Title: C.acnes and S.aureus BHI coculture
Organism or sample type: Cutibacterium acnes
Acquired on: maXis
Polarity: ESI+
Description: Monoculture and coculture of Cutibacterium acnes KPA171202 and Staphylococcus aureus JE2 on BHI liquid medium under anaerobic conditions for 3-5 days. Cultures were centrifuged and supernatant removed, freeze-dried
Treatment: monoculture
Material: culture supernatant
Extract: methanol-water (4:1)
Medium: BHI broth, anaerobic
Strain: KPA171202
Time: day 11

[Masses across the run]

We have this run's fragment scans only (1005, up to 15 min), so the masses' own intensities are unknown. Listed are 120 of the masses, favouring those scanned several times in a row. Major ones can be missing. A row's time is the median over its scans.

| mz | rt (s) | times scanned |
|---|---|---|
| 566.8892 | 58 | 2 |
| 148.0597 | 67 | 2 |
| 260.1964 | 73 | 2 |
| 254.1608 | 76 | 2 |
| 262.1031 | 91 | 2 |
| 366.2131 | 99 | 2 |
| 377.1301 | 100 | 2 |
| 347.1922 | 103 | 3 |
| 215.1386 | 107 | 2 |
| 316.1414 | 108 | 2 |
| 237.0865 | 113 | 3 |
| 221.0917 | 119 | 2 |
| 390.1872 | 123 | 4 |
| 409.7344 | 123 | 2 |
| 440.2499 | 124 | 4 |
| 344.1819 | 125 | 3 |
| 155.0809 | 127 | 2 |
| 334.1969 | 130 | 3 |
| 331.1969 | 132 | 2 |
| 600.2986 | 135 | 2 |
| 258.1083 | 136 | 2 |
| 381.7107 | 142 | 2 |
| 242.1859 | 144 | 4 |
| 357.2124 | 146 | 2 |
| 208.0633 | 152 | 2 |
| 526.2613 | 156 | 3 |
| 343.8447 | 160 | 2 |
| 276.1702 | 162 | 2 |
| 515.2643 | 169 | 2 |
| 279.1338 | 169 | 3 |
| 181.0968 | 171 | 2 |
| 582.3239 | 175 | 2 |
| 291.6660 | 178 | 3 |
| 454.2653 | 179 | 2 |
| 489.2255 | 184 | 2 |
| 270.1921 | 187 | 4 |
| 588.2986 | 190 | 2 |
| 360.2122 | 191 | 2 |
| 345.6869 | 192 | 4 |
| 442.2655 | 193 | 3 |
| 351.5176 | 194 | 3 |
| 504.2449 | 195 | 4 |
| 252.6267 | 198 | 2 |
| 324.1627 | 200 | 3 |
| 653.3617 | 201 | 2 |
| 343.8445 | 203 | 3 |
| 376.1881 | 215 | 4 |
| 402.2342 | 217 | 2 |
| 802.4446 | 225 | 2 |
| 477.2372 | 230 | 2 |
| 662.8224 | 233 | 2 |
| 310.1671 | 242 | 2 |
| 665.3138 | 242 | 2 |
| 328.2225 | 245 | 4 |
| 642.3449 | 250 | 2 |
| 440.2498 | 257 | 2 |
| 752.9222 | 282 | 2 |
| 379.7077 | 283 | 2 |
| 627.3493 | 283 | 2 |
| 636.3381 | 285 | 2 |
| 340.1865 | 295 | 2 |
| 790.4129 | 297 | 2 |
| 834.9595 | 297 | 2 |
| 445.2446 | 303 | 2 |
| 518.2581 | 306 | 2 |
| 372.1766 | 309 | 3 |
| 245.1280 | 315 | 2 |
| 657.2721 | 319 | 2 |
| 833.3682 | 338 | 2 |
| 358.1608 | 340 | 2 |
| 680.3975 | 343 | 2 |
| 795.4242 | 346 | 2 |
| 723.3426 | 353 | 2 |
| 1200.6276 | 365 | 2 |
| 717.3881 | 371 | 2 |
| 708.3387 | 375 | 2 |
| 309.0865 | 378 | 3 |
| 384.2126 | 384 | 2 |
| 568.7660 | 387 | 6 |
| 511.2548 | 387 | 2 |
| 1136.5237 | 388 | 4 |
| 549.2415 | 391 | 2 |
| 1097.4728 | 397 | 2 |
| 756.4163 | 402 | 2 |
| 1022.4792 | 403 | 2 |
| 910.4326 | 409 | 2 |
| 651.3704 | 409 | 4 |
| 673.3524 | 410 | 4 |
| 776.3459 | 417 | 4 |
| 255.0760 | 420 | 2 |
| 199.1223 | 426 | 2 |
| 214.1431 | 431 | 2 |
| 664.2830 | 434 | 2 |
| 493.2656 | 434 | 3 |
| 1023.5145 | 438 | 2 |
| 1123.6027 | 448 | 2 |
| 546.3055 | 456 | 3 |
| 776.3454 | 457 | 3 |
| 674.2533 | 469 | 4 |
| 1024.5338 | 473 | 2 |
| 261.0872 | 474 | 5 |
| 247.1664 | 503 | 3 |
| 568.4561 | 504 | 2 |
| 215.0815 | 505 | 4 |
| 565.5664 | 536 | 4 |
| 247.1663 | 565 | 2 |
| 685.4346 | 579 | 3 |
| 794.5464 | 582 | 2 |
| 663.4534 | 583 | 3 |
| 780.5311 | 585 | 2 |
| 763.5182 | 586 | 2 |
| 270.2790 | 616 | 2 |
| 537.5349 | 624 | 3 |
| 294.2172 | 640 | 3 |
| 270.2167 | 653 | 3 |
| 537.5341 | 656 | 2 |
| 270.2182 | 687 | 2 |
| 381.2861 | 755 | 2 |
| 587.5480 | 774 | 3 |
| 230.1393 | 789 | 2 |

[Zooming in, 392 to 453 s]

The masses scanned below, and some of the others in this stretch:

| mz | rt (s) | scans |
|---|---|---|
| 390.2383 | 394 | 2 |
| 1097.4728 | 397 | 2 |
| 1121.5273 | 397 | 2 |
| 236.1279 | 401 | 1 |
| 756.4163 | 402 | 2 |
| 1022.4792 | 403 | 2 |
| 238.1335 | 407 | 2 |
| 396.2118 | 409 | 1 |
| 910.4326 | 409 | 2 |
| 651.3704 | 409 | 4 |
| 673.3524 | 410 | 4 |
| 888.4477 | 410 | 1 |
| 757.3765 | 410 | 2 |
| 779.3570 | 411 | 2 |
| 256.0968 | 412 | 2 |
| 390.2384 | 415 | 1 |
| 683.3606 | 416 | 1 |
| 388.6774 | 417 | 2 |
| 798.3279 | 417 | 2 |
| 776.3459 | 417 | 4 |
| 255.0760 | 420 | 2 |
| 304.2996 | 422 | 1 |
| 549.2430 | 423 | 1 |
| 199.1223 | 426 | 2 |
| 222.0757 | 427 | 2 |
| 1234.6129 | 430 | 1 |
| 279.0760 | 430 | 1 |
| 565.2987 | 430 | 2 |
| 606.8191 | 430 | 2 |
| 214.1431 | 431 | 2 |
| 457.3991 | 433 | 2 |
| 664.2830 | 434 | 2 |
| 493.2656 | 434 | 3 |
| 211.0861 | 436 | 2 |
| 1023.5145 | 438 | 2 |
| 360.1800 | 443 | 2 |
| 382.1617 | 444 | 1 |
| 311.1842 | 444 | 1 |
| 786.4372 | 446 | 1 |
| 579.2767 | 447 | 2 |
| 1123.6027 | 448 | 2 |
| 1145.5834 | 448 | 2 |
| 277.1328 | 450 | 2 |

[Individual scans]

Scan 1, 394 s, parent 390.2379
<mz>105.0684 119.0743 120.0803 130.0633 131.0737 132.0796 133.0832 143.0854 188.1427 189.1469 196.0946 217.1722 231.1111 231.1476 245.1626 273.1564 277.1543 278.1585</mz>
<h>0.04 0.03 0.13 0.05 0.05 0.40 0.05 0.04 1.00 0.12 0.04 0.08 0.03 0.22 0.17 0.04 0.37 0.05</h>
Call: Fragments: 277.1543 C15H21N2O3+, 245.1626 C15H21N2O+, 231.1476 C14H19N2O+, 188.1427 C13H18N+, 132.0796 C9H10N+, 120.0803 C8H10N+. Ion formula probably C21H32N3O4+.

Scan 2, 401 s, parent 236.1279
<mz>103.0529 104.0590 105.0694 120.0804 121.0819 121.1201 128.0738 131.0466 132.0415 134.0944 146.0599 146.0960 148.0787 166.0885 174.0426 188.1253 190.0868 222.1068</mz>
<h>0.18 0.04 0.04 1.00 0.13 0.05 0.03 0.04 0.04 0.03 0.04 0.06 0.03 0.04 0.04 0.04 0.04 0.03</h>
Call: [M+H]+ of C13H17NO3; a weak lead is Phe-C4:0, CCCC(=O)NC(Cc1ccccc1)C(=O)O or something close to it. This scan alone may not settle the call.
Ranked candidates for C13H17NO3 [M+H]+: Phe-C4:0, CCCC(=O)NC(Cc1ccccc1)C(=O)O 40% | not listed 60%

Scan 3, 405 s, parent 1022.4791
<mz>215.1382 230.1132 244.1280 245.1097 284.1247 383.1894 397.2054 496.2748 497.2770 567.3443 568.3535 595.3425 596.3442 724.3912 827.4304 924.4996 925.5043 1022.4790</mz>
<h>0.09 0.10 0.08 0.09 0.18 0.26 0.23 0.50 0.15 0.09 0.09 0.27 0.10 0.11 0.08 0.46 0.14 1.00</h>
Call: Mass differences fit H3PO4 to 924.4996. No confident formula. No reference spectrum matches.

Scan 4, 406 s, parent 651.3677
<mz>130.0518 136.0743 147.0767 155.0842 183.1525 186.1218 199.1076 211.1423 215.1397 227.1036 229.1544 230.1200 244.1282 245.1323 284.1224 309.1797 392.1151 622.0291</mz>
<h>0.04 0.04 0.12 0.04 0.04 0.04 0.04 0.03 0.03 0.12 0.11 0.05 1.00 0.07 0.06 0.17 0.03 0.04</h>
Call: C31H51N6O9+; most likely C31H50N6O9 as [M+H]+. No structure assigned.

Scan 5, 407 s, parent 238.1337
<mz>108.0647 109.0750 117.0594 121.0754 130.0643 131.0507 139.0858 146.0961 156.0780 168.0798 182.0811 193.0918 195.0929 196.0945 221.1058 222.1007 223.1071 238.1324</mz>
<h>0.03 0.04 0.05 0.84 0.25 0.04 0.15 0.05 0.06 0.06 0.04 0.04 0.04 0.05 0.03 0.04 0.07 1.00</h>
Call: Assigned product ions: 222.1007 C14H12N3+, 168.0798 C12H10N+, 146.0961 C10H12N+, 130.0643 C9H8N+, 121.0754 C7H9N2+, 109.0750 C6H9N2+. C15H16N3+; most likely C15H15N3 as [M+H]+. No structure assigned. Class: Indoles and derivatives.
Ranked candidates for C15H15N3 [M+H]+: Cc1cnc(C)c(Cc2c[nH]c3ccccc23)n1 (in silico) 6% | Cc1cnc(Cc2c[nH]c3ccccc23)c(C)n1 (in silico) 6% | not listed 88%

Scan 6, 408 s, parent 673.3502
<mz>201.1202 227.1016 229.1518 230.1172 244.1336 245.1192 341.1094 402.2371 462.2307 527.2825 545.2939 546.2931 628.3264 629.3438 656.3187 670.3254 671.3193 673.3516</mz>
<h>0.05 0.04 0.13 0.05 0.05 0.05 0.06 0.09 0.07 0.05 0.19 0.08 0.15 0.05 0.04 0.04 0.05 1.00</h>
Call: Appears at about the same time as scan 4, and the two masses fit one molecule, C31H50N6O9, as [M+H]+ there and [M+Na]+ here. So this ion is probably C31H50N6NaO9+.

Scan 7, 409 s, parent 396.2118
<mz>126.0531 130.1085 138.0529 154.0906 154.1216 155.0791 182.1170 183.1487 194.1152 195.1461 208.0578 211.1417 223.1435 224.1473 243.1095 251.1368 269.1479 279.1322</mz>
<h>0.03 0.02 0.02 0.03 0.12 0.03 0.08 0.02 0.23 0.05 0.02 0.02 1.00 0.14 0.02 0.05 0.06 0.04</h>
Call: Fragments: 223.1435 C12H19N2O2+, 154.1216 C9H16NO+. C19H30N3O6+; most likely C19H29N3O6 as [M+H]+. No structure assigned. Class: Carboxylic acids and derivatives.

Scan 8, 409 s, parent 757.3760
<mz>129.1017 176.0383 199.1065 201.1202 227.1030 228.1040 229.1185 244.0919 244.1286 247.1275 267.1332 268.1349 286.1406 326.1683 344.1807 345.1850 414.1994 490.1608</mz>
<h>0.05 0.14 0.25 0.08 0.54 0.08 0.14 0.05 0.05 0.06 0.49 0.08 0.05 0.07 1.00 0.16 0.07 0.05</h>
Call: Ion formula probably C37H53N6O11+.

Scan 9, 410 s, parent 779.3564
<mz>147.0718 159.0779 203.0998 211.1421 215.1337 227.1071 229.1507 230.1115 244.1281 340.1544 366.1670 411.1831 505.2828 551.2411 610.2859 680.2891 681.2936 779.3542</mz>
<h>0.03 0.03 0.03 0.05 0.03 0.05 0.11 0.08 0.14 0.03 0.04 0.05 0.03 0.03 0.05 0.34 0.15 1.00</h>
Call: Ion formula probably C37H52N6NaO11+. Another ion of the same compound would help confirm this.

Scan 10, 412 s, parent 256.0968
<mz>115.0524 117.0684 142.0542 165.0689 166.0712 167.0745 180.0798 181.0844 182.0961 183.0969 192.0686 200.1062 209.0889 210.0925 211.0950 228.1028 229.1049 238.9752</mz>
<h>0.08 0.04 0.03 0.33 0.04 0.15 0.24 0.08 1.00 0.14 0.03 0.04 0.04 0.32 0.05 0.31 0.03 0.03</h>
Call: Mass differences fit C2H2O3 to 182.0961. Ion formula probably C15H14NO3+. This scan alone may not settle the call.
Ranked candidates for C15H13NO3 [M+H]+: O=Cc1ccc2n1C(Cc1ccccc1)C(=O)OC2 25% | not listed 75%

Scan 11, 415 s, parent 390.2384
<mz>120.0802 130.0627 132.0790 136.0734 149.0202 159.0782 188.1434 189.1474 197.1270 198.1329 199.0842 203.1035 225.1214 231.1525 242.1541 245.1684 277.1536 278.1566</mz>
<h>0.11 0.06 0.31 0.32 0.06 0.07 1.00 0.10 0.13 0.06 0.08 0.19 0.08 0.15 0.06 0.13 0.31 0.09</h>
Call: Ion formula probably C21H32N3O4+. This scan alone may not settle the call.

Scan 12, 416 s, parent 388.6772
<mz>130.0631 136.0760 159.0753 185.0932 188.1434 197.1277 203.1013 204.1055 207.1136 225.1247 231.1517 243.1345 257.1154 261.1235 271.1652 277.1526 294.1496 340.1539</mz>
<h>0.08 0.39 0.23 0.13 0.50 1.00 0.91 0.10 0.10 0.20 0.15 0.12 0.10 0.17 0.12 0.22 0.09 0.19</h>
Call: By mass alone: 159.0753 C6H11N2O3+. No confident formula. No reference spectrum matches.

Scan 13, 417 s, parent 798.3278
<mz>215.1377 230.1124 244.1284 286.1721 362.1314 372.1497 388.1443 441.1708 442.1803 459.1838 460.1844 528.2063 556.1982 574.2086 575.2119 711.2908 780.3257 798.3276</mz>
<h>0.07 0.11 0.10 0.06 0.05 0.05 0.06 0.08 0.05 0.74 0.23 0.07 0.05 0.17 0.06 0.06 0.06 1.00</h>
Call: C35H49N7NaO13+; most likely C35H49N7O13 as [M+Na]+. No structure assigned. Another ion of the same compound would help confirm this.

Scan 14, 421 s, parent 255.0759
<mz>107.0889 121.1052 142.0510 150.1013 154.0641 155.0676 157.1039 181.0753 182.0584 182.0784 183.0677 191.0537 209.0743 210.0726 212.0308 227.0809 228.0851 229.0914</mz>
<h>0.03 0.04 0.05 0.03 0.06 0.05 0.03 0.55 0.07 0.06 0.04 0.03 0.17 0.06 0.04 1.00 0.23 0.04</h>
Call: Mass differences fit CO to 227.0809, C2H2O3 to 181.0753. Formula candidates: C14H11N2O3+, score 0.89. Under C14H11N2O3+: assigned product ions: 227.0809 C13H11N2O2+, 181.0753 C12H9N2+. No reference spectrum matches.

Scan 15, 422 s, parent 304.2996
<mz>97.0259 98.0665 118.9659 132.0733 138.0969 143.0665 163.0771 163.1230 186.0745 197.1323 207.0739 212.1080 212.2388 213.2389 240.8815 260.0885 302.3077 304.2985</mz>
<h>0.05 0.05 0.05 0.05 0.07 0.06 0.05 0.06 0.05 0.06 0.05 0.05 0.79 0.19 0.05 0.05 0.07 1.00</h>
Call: Ion formula probably C21H38N+.

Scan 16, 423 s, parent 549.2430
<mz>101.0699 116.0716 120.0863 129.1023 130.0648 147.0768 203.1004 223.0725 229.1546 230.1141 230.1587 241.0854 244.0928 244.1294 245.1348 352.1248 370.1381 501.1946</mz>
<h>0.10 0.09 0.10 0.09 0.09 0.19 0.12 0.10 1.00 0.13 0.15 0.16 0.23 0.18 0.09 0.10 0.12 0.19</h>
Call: By mass alone: 130.0648 C9H8N+, 129.1023 C6H13N2O+, 101.0699 C4H9N2O+. No confident formula. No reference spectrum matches.

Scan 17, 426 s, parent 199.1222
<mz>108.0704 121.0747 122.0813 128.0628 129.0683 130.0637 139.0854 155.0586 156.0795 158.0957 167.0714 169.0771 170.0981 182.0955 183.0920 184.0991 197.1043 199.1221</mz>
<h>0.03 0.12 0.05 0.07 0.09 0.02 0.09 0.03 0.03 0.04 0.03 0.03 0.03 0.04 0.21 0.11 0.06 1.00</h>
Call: Mass differences fit NH3 to 182.0955, C6H6 to 121.0747. Ion formula C13H15N2+; adduct and structure open. This scan alone may not settle the call.

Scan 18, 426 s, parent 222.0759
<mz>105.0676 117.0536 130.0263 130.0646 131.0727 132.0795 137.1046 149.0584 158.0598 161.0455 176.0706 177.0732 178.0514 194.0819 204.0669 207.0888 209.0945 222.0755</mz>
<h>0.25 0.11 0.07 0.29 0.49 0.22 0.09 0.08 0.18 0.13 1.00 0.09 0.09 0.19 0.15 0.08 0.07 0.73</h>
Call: Peaks explained: 176.0706 C10H10NO2+, 158.0598 C10H8NO+, 149.0584 C9H9O2+, 132.0795 C9H10N+, 130.0646 C9H8N+, 117.0536 C5H9O3+. C11H12NO4+; most likely C11H11NO4 as [M+H]+. No structure assigned.

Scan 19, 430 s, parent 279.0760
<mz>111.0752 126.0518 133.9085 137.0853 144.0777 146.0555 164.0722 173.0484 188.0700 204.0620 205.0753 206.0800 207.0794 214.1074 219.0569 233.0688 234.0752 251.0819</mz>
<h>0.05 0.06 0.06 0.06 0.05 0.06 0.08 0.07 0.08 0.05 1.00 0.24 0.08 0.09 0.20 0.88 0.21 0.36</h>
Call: Mass differences fit CH2O2 to 233.0688, C2H2O3 to 205.0753. No confident formula. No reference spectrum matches.

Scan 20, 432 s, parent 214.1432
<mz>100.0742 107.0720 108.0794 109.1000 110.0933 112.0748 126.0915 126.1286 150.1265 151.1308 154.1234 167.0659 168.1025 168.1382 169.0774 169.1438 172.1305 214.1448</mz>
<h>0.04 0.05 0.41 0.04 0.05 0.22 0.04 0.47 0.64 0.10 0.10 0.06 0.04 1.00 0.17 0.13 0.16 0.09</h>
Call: Mass differences fit CH2O2 to 168.1382, CH2O2 + H2O to 150.1265. By mass alone: 168.1382 C10H18NO+, 150.1265 C10H16N+. No confident formula. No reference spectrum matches.

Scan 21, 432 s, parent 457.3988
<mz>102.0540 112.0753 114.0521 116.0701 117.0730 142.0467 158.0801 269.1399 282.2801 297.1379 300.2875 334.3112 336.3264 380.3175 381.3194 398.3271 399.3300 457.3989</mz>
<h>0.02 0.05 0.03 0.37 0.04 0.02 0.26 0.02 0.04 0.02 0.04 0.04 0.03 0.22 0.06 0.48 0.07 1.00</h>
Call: Ion formula C26H53N2O4+; adduct and structure open. This scan alone may not settle the call.

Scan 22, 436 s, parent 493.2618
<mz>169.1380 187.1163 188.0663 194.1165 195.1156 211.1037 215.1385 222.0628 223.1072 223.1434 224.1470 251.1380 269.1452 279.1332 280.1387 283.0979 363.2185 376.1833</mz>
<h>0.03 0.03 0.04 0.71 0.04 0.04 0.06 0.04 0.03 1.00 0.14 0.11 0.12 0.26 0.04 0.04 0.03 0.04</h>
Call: Assigned product ions: 279.1332 C14H19N2O4+, 269.1452 C8H21N4O6+, 223.1434 C12H19N2O2+, 194.1165 C11H16NO2+. C24H37N4O7+; most likely C24H36N4O7 as [M+H]+. No structure assigned.

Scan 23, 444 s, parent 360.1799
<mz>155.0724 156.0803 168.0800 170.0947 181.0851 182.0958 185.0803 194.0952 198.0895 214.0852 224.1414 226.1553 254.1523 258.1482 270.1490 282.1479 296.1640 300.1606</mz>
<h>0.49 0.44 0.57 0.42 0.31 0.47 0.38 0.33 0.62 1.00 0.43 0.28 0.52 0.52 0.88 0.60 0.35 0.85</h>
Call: Mass differences fit CH2O2 + H2O to 296.1640. Fragment formulas: 282.1479 C18H20NO2+, 258.1482 C16H20NO2+, 254.1523 C17H20NO+, 214.0852 C13H12NO2+, 198.0895 C13H12NO+, 168.0800 C12H10N+. C20H26NO5+; most likely C20H25NO5 as [M+H]+. No structure assigned.

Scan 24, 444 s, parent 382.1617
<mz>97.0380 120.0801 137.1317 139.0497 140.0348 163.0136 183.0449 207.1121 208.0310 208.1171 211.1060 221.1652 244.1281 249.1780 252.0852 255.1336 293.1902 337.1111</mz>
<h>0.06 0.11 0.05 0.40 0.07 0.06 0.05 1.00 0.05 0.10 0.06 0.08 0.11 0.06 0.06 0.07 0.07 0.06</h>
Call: Elutes with scan 23, and the two masses fit one molecule, C20H25NO5, as [M+H]+ there and [M+Na]+ here. So this ion is probably C20H25NNaO5+.

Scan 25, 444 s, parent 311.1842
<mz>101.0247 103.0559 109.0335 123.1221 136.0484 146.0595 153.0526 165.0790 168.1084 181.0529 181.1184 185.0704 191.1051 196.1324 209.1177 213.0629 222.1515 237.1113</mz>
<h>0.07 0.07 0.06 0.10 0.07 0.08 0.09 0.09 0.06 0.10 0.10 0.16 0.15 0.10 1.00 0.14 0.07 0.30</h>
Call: Ion formula C17H27O5+; adduct and structure open. This scan alone may not settle the call.

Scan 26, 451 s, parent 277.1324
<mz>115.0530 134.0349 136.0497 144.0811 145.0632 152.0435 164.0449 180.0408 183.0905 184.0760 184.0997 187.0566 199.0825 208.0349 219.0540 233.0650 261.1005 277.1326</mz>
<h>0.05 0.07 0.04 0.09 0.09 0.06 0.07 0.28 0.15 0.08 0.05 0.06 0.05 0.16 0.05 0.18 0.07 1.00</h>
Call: Ion formula probably C18H17N2O+. This scan alone may not settle the call.

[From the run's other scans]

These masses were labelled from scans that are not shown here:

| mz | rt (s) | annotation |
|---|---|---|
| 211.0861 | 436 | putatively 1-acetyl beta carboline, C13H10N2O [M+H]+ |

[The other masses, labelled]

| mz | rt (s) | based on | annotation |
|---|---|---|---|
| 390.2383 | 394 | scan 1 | tentatively C21H32N3O4+ |
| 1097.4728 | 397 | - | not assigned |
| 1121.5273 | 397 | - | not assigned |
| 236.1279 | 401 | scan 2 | tentatively Phe-C4:0 or an isomer, C13H17NO3 [M+H]+ |
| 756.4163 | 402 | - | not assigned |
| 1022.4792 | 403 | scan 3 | not assigned |
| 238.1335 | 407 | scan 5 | probably C15H15N3 [M+H]+ |
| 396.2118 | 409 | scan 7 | probably C19H29N3O6 [M+H]+ |
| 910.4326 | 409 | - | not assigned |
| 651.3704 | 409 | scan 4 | probably C31H50N6O9 [M+H]+ |
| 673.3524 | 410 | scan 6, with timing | probably [M+Na]+ of the molecule that gives 651.3704 (C31H50N6O9) |
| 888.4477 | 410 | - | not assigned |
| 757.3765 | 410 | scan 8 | tentatively C37H53N6O11+ |
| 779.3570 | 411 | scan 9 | tentatively C37H52N6NaO11+ |
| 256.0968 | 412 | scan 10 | tentatively C15H14NO3+ |
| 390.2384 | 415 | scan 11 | tentatively C21H32N3O4+ |
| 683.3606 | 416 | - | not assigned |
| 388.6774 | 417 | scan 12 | not assigned |
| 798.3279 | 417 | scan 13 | probably C35H49N7O13 [M+Na]+ |
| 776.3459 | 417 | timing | probably [M+H]+ of the molecule that gives 798.3279 (C35H49N7O13) |
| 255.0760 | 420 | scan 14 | not assigned |
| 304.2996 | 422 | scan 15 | tentatively C21H38N+ |
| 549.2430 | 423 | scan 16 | not assigned |
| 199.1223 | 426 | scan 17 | probably C13H15N2+ |
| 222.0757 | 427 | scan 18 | probably C11H11NO4 [M+H]+ |
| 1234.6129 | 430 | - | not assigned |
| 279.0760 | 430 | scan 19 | not assigned |
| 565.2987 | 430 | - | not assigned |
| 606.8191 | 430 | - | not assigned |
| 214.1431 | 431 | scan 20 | not assigned |
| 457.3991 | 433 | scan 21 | probably C26H53N2O4+ |
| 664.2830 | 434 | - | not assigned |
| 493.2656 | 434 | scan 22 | probably C24H36N4O7 [M+H]+ |
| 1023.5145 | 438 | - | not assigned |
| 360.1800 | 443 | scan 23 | probably C20H25NO5 [M+H]+ |
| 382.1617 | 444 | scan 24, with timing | probably [M+Na]+ of the molecule that gives 360.1800 (C20H25NO5) |
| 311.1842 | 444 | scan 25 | probably C17H27O5+ |
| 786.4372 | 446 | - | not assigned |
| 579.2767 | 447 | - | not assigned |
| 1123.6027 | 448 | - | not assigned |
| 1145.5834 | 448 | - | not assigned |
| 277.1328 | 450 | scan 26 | tentatively C18H17N2O+ |

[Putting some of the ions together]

- At 409 s, 2 masses probably come from one molecule, C31H50N6O9: 651.3704 [M+H]+ and 673.3524 [M+Na]+.
- At 417 s, 2 masses probably come from one molecule, C35H49N7O13: 798.3279 [M+Na]+ and 776.3459 [M+H]+.
- At 443 s, 2 masses probably come from one molecule, C20H25NO5: 360.1800 [M+H]+ and 382.1617 [M+Na]+.